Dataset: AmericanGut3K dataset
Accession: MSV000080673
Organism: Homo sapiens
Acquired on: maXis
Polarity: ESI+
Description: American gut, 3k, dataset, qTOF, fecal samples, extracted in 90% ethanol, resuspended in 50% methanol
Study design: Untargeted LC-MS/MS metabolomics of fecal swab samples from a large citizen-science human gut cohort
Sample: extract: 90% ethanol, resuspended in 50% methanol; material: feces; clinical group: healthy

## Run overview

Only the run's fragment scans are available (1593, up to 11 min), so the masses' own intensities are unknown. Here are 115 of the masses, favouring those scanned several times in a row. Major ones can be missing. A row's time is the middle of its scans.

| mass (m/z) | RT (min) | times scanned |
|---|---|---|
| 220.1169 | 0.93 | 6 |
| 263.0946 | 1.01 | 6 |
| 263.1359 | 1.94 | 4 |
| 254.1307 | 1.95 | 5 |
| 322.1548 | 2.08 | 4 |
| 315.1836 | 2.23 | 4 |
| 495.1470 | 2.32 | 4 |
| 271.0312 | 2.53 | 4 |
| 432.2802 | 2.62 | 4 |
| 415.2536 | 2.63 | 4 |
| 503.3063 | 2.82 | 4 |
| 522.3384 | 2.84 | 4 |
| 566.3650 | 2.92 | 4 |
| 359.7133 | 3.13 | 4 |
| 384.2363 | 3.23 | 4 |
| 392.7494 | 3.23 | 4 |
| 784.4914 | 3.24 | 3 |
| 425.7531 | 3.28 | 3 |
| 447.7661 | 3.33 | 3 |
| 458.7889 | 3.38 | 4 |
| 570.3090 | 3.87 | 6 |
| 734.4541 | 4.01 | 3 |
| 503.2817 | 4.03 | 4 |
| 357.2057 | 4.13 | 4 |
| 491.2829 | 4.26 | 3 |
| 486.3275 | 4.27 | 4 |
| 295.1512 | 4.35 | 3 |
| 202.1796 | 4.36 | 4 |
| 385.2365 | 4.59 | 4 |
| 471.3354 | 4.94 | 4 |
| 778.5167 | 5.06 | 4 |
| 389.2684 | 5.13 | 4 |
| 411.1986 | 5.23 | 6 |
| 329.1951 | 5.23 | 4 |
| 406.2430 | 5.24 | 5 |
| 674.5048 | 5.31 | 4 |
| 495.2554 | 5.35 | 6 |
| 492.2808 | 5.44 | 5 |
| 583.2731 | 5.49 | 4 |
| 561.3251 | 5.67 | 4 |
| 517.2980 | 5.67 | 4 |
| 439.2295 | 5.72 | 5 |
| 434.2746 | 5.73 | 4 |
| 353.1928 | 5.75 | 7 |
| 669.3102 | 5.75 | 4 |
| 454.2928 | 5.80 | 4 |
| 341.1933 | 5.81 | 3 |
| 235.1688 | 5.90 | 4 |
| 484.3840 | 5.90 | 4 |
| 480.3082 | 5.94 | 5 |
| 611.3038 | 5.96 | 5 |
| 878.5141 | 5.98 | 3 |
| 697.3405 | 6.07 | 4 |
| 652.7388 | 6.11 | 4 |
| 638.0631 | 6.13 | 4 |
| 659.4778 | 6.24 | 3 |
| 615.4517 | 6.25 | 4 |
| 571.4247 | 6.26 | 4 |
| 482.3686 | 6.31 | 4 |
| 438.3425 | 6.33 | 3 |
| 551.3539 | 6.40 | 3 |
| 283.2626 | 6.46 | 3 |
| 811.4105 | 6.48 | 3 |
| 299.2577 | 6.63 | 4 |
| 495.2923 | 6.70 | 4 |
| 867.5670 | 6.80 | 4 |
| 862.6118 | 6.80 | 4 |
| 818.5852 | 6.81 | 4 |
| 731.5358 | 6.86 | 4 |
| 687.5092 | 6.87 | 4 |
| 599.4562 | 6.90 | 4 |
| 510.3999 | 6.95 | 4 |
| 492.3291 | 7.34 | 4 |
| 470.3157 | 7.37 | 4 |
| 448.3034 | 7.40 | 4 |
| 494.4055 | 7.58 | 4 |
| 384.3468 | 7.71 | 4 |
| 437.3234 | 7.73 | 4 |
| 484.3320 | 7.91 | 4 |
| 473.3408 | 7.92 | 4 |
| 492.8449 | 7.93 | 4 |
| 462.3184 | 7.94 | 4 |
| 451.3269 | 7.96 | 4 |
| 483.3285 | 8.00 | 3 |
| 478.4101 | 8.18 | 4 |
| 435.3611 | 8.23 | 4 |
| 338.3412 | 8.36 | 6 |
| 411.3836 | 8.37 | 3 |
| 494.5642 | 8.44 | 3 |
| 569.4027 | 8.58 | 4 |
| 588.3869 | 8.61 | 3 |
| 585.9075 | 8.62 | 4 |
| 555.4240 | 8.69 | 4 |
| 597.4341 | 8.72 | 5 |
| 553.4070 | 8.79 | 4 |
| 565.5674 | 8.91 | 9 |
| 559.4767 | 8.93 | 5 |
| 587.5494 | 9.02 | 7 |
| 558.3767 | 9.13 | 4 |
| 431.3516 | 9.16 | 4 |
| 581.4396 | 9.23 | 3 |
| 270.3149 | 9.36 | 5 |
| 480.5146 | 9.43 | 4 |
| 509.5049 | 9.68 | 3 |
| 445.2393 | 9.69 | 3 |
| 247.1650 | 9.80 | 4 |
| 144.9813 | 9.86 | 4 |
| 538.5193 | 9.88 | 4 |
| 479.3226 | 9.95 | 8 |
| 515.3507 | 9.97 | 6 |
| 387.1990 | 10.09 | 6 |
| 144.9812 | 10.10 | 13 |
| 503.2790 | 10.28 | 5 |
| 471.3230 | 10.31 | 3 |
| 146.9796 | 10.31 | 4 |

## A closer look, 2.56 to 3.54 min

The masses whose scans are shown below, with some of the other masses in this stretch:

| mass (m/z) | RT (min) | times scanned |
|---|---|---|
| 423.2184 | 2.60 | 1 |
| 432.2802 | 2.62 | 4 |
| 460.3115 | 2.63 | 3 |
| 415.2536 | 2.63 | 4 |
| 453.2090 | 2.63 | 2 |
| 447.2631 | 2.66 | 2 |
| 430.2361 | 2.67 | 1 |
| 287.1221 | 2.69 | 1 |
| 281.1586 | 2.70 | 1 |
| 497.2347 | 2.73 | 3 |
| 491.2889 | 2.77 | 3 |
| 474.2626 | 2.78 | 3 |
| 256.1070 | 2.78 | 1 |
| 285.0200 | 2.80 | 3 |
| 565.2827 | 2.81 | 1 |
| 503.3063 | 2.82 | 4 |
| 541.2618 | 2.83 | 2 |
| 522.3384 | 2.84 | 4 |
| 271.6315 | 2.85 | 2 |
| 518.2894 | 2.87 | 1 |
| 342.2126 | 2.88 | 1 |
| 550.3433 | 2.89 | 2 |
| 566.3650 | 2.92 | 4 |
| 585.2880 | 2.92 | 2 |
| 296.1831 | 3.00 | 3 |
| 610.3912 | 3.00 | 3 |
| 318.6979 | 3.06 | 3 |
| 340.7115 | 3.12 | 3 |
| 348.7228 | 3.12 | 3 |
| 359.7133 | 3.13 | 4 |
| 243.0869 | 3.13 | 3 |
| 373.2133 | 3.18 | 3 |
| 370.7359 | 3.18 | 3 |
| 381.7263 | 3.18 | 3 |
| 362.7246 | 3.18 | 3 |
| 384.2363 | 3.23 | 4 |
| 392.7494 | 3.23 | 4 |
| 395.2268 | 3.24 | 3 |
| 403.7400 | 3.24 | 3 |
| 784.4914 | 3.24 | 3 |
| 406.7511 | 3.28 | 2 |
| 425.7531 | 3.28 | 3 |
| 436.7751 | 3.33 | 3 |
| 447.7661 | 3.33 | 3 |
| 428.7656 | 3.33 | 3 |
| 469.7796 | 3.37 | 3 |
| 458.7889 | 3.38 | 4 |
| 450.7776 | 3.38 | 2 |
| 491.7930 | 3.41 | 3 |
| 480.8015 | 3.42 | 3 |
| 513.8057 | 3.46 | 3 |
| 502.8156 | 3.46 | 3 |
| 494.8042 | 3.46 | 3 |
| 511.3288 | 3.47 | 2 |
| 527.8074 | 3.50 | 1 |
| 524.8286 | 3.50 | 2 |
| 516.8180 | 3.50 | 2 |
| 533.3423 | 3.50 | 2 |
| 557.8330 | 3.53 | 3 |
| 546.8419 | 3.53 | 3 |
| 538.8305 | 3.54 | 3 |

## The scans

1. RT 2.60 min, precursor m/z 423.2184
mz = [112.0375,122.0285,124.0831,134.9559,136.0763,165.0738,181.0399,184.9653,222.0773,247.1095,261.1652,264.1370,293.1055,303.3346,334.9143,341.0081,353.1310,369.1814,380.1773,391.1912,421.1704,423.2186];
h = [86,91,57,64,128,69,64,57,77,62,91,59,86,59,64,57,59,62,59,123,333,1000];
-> Ion formula probably C26H32ClN2O+. A better scan would help confirm this.

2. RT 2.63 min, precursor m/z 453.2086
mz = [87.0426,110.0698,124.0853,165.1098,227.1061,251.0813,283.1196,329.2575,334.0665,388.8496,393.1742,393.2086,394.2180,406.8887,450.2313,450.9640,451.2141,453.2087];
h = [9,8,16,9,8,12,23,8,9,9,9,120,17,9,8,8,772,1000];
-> Composition C18H38KO10+; not identified further. Another ion of the same compound would help confirm this.

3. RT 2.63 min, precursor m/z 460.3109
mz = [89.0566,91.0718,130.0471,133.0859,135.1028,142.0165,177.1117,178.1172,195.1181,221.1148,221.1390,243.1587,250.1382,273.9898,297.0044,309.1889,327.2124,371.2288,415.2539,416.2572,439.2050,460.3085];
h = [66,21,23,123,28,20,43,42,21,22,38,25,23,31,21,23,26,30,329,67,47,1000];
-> C20H46NO10+; most likely C20H42O10 as [M+NH4]+. No structure assigned. Likely class: Organooxygen compounds. A better scan would help confirm this.
Chance of each structure for C20H42O10 [M+NH4]+: PEG-10EO, CCOCCOCCOCCOCCOCCOCCOCCOCCOCCO: 0.39; something else: 0.61

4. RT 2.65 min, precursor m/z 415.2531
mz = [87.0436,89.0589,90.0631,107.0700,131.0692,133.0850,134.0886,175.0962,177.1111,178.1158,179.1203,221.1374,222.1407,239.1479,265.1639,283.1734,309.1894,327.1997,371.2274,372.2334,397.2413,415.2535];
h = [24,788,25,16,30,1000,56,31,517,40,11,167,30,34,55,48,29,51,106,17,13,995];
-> Level 2: Nonaethylene glycol | C18H38O10 | [M+H]+ | OCCOCCOCCOCCOCCOCCOCCOCCOCCO. Class: Organooxygen compounds.

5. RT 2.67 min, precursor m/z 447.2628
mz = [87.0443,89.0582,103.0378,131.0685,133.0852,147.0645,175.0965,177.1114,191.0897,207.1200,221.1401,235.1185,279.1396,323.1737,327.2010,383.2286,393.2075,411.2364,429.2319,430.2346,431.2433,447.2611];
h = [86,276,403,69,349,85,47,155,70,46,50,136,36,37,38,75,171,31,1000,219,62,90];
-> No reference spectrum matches. Formula: undetermined. Small ions: 103.0378 C4H7O3+, 87.0443 C4H7O2+.

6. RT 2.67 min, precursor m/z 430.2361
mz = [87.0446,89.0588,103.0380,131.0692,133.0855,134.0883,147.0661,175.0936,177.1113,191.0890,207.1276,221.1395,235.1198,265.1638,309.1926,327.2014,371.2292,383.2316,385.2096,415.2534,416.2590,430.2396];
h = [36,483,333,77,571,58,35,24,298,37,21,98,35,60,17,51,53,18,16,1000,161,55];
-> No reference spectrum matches. Formula: undetermined. Small ions: 103.0380 C4H7O3+, 89.0588 C4H9O2+. Often a marker: 89.0588 (polyethylene glycol unit); isomers are possible.

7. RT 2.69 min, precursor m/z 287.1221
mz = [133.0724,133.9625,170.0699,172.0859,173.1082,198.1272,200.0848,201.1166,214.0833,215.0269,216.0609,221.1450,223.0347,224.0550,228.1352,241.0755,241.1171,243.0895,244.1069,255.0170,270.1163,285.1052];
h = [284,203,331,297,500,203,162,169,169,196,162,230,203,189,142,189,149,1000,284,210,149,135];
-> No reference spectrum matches. Formula: undetermined. Mass differences fit CH2O2 to 241.1171. Small ions: 172.0859 C10H10N3+.

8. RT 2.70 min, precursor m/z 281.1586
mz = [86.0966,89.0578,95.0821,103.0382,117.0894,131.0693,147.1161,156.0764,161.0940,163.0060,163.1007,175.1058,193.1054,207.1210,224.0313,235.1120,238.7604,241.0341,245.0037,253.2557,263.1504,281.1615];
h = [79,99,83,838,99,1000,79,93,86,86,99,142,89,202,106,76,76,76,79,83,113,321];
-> Ion formula probably C12H25O7+.
Chance of each structure for C12H24O7 [M+H]+: CCOC(=O)COCCOCCOCCOCCO: 0.08; CC(OCCCOCCOCCOCCO)C(=O)O (in silico): 0.05; COC(=O)CCOCCOCCOCCOCCO: 0.04; something else: 0.83

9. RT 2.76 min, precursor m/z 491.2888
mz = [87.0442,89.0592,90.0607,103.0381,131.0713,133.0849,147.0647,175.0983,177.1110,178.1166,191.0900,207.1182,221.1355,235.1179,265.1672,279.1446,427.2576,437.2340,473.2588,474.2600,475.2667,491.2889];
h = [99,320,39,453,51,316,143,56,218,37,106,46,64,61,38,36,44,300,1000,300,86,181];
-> Ion formula probably C28H44O5P+. This spectrum alone may not be enough to confirm it.

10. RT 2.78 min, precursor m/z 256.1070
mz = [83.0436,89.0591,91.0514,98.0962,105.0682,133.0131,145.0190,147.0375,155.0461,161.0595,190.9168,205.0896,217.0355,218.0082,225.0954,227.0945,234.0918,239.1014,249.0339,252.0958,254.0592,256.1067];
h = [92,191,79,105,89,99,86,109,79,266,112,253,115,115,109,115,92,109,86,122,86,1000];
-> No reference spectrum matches. Formula: undetermined. Small ions: 98.0962 C6H12N+, 89.0591 C4H9O2+. Often a marker: 89.0591 (polyethylene glycol unit); isomers are possible.

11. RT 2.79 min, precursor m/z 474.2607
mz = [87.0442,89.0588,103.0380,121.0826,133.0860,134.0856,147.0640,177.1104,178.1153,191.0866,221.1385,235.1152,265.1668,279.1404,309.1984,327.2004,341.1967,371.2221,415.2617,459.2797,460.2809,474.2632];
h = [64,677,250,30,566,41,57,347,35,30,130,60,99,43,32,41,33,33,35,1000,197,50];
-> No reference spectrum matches. Formula: undetermined. Small ions: 133.0860 C6H13O3+, 103.0380 C4H7O3+, 89.0588 C4H9O2+, 87.0442 C4H7O2+. Often a marker: 133.0860 (polyethylene glycol unit), 89.0588 (polyethylene glycol unit); isomers are possible.

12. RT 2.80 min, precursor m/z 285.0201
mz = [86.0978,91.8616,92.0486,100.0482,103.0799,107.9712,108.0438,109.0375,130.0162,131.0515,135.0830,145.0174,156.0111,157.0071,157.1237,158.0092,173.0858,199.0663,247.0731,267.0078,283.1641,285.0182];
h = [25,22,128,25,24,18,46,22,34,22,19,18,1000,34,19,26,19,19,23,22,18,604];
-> [M+H]+ of C10H9ClN4O2S, probably Sulfachloropyridazine, Nc1ccc(S(=O)(=O)Nc2ccc(Cl)nn2)cc1. Likely class: Benzene and substituted derivatives.
Chance of each structure for C10H9ClN4O2S [M+H]+: Sulfachloropyridazine, Nc1ccc(S(=O)(=O)Nc2ccc(Cl)nn2)cc1: 0.73; Sulfaclozine, Nc1ccc(S(=O)(=O)Nc2cncc(Cl)n2)cc1: 0.09; something else: 0.18

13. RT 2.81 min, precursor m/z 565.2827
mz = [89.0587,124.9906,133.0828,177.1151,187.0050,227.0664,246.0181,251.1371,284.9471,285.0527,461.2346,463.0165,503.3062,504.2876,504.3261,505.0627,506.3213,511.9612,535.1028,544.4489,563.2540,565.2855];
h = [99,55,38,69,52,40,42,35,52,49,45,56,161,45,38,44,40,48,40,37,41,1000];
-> Ion formula probably C24H46NaO13+. Another ion of the same compound would help confirm this.

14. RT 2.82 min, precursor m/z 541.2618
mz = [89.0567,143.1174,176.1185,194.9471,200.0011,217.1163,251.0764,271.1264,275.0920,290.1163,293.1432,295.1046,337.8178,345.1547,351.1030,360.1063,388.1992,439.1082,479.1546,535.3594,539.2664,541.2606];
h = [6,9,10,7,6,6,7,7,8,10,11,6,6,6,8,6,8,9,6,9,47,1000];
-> Ion formula probably C22H46KO12+. A better scan would help confirm this.

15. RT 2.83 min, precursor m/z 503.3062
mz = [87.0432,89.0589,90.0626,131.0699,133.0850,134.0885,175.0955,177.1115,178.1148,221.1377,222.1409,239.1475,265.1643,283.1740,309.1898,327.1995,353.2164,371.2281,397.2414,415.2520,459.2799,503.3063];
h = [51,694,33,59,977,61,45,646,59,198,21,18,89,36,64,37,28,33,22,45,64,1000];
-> [M+H]+, C22H46O12, OCCOCCOCCOCCOCCOCCOCCOCCOCCOCCOCCO, undecaethylene glycol [level 2]. Belongs to Organic oxygen compounds / Organooxygen compounds.

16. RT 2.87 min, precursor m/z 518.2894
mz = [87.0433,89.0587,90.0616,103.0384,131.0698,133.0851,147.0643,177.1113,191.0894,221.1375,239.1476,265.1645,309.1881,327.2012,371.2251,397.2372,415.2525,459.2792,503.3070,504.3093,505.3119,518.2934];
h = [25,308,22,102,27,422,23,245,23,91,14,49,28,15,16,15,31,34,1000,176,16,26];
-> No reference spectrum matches. Formula: undetermined. Small ions: 103.0384 C4H7O3+, 89.0587 C4H9O2+. Often a marker: 89.0587 (polyethylene glycol unit); isomers are possible.

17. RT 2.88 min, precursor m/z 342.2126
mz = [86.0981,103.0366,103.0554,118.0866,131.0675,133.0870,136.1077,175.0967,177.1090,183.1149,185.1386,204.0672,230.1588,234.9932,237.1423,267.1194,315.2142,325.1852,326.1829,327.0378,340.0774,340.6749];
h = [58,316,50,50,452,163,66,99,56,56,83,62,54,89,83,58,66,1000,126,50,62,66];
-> Composition C14H32NO8+; not identified further. A better scan would help confirm this.

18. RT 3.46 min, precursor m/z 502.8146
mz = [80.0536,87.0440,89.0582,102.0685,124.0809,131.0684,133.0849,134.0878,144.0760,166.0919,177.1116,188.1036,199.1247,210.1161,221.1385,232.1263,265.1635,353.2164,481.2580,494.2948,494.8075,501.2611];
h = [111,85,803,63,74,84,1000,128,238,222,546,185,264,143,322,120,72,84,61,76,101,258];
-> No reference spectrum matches. Formula: undetermined. Small ions: 144.0760 C5H10N3O2+, 87.0440 C4H7O2+.

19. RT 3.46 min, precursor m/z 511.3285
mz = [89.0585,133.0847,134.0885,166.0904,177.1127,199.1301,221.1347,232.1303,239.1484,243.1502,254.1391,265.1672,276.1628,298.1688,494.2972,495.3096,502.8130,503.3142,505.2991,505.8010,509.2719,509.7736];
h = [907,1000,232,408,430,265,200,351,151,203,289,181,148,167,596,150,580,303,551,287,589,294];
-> Ion formula probably C28H47O8+. A better scan would help confirm this. Some main peaks are unassigned, so the spectrum may be mixed.

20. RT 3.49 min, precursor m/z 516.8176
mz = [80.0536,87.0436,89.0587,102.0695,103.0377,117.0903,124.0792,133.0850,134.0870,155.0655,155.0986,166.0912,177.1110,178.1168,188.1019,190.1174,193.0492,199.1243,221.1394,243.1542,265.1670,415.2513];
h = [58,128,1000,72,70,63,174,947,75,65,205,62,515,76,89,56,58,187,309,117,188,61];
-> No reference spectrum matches. Formula: undetermined. Small ions: 89.0587 C4H9O2+, 87.0436 C4H7O2+. Often a marker: 89.0587 (polyethylene glycol unit); isomers are possible.

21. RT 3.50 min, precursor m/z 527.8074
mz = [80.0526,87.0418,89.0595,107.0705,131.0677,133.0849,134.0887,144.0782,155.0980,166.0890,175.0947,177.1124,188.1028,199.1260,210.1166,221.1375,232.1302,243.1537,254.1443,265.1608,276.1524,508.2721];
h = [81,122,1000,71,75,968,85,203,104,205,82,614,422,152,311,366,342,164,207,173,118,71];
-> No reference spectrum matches. Formula: undetermined. Small ions: 107.0705 C4H11O3+, 89.0595 C4H9O2+. Often a marker: 89.0595 (polyethylene glycol unit); isomers are possible.

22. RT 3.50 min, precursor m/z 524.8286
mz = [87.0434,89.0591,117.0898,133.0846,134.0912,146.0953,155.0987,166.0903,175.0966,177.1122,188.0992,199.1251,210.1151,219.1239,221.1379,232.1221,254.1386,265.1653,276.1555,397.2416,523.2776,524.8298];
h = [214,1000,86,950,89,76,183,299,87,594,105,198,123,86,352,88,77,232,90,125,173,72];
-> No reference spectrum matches. Formula: undetermined. Small ions: 89.0591 C4H9O2+, 87.0434 C4H7O2+. Often a marker: 89.0591 (polyethylene glycol unit); isomers are possible.

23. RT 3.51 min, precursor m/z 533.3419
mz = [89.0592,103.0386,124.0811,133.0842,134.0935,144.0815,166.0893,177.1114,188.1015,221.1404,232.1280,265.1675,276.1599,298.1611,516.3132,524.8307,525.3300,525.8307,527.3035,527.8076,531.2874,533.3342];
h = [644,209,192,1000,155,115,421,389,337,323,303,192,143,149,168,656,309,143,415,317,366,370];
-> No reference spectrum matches. Formula: undetermined. Mass differences fit NH3 to 516.3132. Small ions: 144.0815 C10H10N+, 103.0386 C4H7O3+, 89.0592 C4H9O2+. Often a marker: 89.0592 (polyethylene glycol unit); isomers are possible.

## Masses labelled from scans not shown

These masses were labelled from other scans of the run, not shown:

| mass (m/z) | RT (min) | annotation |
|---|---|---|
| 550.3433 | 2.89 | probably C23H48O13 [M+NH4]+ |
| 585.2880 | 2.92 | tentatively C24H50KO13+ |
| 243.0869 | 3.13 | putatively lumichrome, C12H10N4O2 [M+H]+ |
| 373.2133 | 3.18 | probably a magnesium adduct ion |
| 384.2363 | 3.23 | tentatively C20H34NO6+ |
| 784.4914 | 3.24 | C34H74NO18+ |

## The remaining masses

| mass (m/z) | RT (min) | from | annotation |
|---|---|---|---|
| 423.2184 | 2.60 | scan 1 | tentatively C26H32ClN2O+ |
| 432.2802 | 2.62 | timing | probably [M+NH4]+ of the molecule that gives 415.2536 (putatively Nonaethylene glycol), usually a lab contaminant |
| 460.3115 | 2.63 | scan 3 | probably C20H42O10 [M+NH4]+ |
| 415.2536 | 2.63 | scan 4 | putatively Nonaethylene glycol, C18H38O10 [M+H]+, usually a lab contaminant |
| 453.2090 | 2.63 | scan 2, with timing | probably [M+K]+ of the molecule that gives 415.2536 (putatively Nonaethylene glycol), usually a lab contaminant |
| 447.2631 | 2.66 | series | probably a PEG-type polymer or detergent, one of a series 44.026 Da apart in neutral mass |
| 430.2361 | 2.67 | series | probably a PEG-type polymer or detergent, one of a series 44.026 Da apart in neutral mass |
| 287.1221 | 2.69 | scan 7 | no label |
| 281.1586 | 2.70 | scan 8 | tentatively C12H25O7+ |
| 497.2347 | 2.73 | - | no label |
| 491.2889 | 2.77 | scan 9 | tentatively C28H44O5P+, in a PEG-type series, so probably a contaminant |
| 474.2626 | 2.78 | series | probably a PEG-type polymer or detergent, one of a series 44.026 Da apart in neutral mass |
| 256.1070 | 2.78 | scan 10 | no label |
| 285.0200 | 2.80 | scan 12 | likely Sulfachloropyridazine, C10H9ClN4O2S [M+H]+, often an added standard |
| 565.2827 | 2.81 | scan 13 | tentatively C24H46NaO13+ |
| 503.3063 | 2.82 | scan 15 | putatively undecaethylene glycol, C22H46O12 [M+H]+, usually a lab contaminant |
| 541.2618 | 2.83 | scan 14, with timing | probably [M+K]+ of the molecule that gives 503.3063 (putatively undecaethylene glycol), usually a lab contaminant |
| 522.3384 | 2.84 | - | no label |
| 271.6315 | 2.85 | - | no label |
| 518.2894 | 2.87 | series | probably a PEG-type polymer or detergent, one of a series 44.026 Da apart in neutral mass |
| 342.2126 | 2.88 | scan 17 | probably C14H32NO8+ |
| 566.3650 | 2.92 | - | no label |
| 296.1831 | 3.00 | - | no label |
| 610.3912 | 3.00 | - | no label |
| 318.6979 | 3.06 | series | probably a PEG-type polymer or detergent, one of a series 44.026 Da apart in neutral mass |
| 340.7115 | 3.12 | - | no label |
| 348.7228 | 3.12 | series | probably a PEG-type polymer or detergent, one of a series 44.026 Da apart in neutral mass |
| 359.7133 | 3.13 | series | probably a PEG-type polymer or detergent, one of a series 44.026 Da apart in neutral mass |
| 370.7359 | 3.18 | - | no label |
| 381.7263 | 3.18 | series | probably a PEG-type polymer or detergent, one of a series 44.026 Da apart in neutral mass |
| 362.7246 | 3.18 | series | probably a PEG-type polymer or detergent, one of a series 44.026 Da apart in neutral mass |
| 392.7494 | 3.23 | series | probably a PEG-type polymer or detergent, one of a series 44.026 Da apart in neutral mass |
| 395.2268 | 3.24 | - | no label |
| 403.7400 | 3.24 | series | probably a PEG-type polymer or detergent, one of a series 44.026 Da apart in neutral mass |
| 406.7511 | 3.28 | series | probably a PEG-type polymer or detergent, one of a series 44.026 Da apart in neutral mass |
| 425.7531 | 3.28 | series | probably a PEG-type polymer or detergent, one of a series 44.026 Da apart in neutral mass |
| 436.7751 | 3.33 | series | probably a PEG-type polymer or detergent, one of a series 44.026 Da apart in neutral mass |
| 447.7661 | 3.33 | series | probably a PEG-type polymer or detergent, one of a series 44.026 Da apart in neutral mass |
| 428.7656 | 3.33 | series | probably a PEG-type polymer or detergent, one of a series 44.026 Da apart in neutral mass |
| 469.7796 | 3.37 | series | probably a PEG-type polymer or detergent, one of a series 44.026 Da apart in neutral mass |
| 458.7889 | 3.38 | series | probably a PEG-type polymer or detergent, one of a series 44.026 Da apart in neutral mass |
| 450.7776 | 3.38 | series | probably a PEG-type polymer or detergent, one of a series 44.026 Da apart in neutral mass |
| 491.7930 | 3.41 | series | probably a PEG-type polymer or detergent, one of a series 44.026 Da apart in neutral mass |
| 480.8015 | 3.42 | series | probably a PEG-type polymer or detergent, one of a series 44.026 Da apart in neutral mass |
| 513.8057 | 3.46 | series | probably a PEG-type polymer or detergent, one of a series 44.026 Da apart in neutral mass |
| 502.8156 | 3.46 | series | probably a PEG-type polymer or detergent, one of a series 44.026 Da apart in neutral mass |
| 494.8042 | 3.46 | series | probably a PEG-type polymer or detergent, one of a series 44.026 Da apart in neutral mass |
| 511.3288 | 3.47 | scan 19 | tentatively C28H47O8+ (the spectrum may be mixed), in a PEG-type series, so probably a contaminant |
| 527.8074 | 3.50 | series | probably a PEG-type polymer or detergent, one of a series 44.026 Da apart in neutral mass |
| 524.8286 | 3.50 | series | probably a PEG-type polymer or detergent, one of a series 44.026 Da apart in neutral mass |
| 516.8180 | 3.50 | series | probably a PEG-type polymer or detergent, one of a series 44.026 Da apart in neutral mass |
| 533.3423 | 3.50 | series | probably a PEG-type polymer or detergent, one of a series 44.026 Da apart in neutral mass |
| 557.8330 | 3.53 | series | probably a PEG-type polymer or detergent, one of a series 44.026 Da apart in neutral mass |
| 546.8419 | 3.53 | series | probably a PEG-type polymer or detergent, one of a series 44.026 Da apart in neutral mass |
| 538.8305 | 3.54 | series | probably a PEG-type polymer or detergent, one of a series 44.026 Da apart in neutral mass |

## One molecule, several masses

- At 2.63 min, 3 masses probably come from one molecule, putatively Nonaethylene glycol (C18H38O10), usually a lab contaminant: 415.2536 [M+H]+, 432.2802 [M+NH4]+ and 453.2090 [M+K]+.
- At 2.82 min, 2 masses probably come from one molecule, putatively undecaethylene glycol (C22H46O12), usually a lab contaminant: 503.3063 [M+H]+ and 541.2618 [M+K]+.